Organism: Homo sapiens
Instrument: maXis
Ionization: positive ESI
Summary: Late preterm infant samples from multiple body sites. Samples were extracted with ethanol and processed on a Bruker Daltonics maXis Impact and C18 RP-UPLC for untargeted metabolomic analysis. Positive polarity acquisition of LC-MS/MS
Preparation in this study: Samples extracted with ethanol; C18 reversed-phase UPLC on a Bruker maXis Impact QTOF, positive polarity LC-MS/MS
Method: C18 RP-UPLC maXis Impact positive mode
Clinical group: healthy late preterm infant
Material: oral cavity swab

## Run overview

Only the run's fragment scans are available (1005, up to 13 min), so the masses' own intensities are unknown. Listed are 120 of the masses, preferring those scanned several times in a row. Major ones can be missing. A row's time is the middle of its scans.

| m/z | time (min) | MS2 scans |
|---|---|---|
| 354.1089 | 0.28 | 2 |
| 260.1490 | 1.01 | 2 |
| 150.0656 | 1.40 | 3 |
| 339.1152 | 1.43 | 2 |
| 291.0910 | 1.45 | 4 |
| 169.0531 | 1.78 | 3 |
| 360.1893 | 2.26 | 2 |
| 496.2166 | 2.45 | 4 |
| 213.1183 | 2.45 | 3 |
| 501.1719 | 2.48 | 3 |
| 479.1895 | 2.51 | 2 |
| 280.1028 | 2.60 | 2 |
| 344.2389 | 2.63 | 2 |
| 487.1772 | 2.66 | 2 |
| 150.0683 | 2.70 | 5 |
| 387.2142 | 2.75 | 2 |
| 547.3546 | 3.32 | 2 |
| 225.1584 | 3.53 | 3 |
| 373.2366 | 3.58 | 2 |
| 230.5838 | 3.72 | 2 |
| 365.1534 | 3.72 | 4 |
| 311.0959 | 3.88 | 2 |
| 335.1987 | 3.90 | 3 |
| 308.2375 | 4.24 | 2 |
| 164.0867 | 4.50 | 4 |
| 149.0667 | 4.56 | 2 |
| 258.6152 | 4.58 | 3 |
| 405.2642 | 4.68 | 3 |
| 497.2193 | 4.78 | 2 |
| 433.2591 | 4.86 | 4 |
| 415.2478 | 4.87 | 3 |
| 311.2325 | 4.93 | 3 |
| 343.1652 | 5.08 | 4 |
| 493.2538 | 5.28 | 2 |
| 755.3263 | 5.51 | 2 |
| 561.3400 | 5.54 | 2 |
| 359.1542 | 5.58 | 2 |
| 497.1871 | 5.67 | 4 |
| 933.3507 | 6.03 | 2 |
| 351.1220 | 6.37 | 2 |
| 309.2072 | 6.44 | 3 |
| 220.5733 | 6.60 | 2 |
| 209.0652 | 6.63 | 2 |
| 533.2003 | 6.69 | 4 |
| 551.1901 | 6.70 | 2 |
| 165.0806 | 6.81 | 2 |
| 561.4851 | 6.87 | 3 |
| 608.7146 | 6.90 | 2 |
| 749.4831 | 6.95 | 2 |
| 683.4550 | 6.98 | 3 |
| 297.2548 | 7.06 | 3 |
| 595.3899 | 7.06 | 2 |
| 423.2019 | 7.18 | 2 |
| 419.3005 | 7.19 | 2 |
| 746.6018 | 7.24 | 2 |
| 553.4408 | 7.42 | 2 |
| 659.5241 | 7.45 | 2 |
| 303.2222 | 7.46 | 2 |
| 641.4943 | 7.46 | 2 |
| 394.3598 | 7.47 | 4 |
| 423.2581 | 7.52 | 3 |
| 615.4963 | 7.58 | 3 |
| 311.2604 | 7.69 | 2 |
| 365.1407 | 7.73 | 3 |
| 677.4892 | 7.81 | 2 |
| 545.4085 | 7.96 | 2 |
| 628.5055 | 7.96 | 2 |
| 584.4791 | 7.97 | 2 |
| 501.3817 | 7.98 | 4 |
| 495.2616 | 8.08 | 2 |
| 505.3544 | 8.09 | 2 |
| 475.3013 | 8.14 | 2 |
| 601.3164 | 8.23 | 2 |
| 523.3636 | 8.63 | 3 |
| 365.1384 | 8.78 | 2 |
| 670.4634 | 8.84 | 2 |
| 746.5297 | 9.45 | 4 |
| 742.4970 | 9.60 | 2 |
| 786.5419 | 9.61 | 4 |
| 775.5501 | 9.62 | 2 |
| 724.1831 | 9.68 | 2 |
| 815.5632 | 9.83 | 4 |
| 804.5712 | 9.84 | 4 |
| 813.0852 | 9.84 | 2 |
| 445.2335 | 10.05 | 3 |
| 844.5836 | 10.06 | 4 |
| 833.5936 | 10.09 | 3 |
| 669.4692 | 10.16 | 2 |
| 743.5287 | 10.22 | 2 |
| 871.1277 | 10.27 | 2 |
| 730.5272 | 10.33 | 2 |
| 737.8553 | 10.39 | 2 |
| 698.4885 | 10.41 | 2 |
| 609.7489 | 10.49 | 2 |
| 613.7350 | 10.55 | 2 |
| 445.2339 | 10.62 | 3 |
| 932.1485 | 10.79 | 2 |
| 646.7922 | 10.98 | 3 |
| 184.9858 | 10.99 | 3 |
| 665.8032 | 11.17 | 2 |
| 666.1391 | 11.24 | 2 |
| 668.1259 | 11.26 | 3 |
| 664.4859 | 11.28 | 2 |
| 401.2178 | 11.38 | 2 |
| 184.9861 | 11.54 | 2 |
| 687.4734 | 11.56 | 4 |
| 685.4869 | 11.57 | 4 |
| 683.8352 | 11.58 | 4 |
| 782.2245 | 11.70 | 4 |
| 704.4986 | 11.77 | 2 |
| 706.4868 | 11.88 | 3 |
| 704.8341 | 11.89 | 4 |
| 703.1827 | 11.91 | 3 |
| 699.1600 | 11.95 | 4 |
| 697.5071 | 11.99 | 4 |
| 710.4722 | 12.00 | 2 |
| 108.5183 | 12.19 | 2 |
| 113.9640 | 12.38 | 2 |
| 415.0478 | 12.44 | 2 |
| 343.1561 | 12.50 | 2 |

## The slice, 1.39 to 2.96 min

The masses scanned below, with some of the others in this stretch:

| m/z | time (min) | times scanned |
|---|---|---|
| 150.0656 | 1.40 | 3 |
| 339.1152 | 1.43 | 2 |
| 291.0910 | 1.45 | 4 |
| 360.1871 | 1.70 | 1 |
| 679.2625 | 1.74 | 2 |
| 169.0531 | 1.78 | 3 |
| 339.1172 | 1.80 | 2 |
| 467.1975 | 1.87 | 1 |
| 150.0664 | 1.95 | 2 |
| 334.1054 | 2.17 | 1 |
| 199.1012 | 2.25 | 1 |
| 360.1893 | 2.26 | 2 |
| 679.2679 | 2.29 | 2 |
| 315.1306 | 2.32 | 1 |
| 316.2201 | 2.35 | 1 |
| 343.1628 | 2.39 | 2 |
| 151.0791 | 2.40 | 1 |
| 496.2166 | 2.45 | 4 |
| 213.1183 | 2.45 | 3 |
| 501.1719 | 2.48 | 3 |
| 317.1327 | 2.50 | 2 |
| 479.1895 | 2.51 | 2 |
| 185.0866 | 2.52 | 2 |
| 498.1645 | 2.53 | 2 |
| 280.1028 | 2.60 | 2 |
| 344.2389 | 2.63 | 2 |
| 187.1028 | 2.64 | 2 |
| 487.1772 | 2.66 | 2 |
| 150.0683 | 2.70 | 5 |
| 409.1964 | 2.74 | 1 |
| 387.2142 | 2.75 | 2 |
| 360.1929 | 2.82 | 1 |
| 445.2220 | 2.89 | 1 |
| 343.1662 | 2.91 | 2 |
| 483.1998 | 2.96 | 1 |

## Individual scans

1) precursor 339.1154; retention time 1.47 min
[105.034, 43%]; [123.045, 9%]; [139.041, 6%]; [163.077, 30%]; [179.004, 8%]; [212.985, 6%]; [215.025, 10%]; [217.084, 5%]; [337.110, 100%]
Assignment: Tentative composition C18H18NaO5+. The selected precursor is its M+2 isotope peak.

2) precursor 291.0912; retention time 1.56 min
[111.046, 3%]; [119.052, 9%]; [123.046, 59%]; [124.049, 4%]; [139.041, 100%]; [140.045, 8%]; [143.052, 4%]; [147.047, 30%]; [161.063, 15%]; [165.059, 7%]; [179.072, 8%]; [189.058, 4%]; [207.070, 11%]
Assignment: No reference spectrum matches. Formula candidates: C13H15N4O2S+, score 0.31.

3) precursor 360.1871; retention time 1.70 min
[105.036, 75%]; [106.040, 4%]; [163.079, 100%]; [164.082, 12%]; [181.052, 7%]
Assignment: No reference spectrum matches. Formula candidates: C17H30NO5S+, score 0.08.

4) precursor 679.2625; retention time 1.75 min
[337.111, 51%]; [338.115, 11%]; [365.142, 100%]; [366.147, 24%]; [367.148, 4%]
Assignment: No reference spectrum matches. Formula candidates: C33H43O15+, score 0.32.

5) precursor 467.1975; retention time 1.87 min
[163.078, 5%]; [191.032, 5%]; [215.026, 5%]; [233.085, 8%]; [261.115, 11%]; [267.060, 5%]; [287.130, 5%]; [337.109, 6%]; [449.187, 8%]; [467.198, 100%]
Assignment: Tentative composition C20H32N2NaO9+. This ion alone may not settle the call. (p = 0.59).
Peak assignments:
- 261.115 = C15H17O4+
- 287.130 = C17H19O4+
- 449.187 = C20H30N2NaO8+ loss of H2O
- 467.198 = precursor

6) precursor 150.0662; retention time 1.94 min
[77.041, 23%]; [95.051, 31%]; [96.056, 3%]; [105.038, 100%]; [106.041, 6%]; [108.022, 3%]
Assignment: Likely formula C7H7N3O ([M+H]+, ion C7H8N3O+). Some main peaks are unassigned, so the spectrum may be mixed.

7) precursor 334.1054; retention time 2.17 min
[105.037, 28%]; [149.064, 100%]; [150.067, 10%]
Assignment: Tentative composition C14H21ClNO6+. Some main peaks are unassigned, so the spectrum may be mixed.

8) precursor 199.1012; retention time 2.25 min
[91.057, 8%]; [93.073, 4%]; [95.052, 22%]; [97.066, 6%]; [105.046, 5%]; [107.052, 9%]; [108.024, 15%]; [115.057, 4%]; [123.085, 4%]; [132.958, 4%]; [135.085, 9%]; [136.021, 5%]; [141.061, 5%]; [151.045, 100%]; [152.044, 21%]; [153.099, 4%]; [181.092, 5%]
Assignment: Probably not a sample metabolite as such: calcium adduct ion, CaC9H19O2+. (p = 0.57)

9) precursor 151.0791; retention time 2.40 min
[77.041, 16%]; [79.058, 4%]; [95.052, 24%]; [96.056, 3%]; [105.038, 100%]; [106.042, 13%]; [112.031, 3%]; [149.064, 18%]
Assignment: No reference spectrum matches. Formula candidates: C6H15O2S+, score 0.46. Losses from the precursor: C2H6O to 105.038.

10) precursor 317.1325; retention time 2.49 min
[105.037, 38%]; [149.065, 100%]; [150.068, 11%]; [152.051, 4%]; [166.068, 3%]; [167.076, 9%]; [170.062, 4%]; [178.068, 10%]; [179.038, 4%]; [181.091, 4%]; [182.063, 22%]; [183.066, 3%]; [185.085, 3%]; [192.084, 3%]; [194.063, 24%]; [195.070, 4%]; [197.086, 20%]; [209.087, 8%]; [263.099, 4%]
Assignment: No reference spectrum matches. Formula candidates: C17H21N2O2S+, score 0.43; C9H25N4O4S2+, score 0.18.

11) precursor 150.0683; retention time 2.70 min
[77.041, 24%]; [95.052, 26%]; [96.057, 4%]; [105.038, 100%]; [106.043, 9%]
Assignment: Tentative composition C7H8N3O+. This scan alone may not settle the call. Some main peaks are unassigned, so the spectrum may be mixed.

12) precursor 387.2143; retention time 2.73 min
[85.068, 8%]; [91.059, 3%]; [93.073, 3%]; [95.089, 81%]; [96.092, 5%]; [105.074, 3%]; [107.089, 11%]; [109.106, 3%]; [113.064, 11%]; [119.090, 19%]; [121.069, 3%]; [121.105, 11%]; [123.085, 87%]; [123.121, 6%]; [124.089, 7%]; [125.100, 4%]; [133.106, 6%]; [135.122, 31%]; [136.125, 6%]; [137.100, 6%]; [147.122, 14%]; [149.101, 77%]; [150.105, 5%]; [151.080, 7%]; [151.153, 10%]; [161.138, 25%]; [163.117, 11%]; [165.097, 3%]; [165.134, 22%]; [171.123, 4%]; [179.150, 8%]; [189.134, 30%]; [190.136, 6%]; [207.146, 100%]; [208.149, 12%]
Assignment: Tentative composition C16H36O8P+. The call may need more than this one scan. Some main peaks are unassigned, so the spectrum may be mixed.

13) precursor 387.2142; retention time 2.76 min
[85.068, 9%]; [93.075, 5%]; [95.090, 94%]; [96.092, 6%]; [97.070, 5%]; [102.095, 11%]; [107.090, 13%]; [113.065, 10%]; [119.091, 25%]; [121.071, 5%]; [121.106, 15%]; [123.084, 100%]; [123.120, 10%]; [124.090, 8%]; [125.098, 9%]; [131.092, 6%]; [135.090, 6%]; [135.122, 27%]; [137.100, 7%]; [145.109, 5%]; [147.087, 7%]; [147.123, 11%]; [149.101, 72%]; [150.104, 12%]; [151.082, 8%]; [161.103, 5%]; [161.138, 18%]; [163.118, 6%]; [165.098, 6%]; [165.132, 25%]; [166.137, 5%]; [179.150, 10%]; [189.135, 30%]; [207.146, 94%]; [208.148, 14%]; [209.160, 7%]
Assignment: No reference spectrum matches. Formula: undetermined. By mass alone: 147.123 C5H15N4O+, 125.098 C8H13O+.

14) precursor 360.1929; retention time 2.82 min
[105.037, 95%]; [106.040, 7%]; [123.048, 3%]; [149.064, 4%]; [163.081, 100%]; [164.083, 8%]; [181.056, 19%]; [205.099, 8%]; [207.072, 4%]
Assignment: Tentative composition C16H30N3O4S+. This scan alone may not settle the call. (p = 0.71).
Peak assignments:
- 105.037 = C4H9OS+
- 205.099 = C8H17N2O2S+ loss of C8H13NO2

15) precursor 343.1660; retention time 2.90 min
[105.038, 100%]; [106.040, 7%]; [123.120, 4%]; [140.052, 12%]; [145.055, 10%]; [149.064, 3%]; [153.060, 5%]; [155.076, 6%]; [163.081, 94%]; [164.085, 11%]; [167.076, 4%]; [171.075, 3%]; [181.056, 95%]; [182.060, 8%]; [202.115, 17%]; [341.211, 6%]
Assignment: Tentative composition C19H23N2O4+. This scan alone may not settle the call. Some main peaks are unassigned, so the spectrum may be mixed.

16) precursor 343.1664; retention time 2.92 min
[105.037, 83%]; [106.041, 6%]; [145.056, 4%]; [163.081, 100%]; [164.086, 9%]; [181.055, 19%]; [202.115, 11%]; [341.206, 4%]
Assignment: Tentative composition C19H23N2O4+. This scan alone may not settle the call. Some main peaks are unassigned, so the spectrum may be mixed.

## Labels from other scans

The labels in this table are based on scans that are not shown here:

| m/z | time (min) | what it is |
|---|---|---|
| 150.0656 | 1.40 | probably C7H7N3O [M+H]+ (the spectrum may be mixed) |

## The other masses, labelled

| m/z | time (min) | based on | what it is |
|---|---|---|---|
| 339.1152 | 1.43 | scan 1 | perhaps an isotope peak of C18H18NaO5+ |
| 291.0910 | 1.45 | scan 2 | no label |
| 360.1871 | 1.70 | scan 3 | no label |
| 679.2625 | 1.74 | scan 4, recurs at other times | no label (perhaps background, or a peak's tail) |
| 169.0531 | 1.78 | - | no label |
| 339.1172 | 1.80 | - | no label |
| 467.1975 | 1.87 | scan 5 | tentatively C20H32N2NaO9+ |
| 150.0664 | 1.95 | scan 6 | probably C7H7N3O [M+H]+ (the spectrum may be mixed) |
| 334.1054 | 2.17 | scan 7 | tentatively C14H21ClNO6+ (the spectrum may be mixed) |
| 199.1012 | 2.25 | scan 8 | probably a calcium adduct ion |
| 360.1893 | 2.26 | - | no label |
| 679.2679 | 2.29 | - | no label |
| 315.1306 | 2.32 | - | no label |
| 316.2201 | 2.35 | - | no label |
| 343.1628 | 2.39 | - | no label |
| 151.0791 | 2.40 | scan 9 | no label |
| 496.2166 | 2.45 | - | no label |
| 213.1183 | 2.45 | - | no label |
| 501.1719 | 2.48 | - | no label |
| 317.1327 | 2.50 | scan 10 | no label |
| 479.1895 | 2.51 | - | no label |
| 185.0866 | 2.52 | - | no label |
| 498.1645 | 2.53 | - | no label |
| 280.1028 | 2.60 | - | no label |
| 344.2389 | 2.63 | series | likely an ethoxylated polymer, in a series with steps of C2H4O |
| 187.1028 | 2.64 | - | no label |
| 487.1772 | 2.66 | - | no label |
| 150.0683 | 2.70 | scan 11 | tentatively C7H8N3O+ (the spectrum may be mixed) |
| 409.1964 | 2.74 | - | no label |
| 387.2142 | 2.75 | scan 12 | tentatively C16H36O8P+ (the spectrum may be mixed) |
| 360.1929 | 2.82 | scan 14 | tentatively C16H30N3O4S+ |
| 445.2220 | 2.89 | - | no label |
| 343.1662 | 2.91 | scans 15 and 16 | tentatively C19H23N2O4+ (the spectrum may be mixed) |
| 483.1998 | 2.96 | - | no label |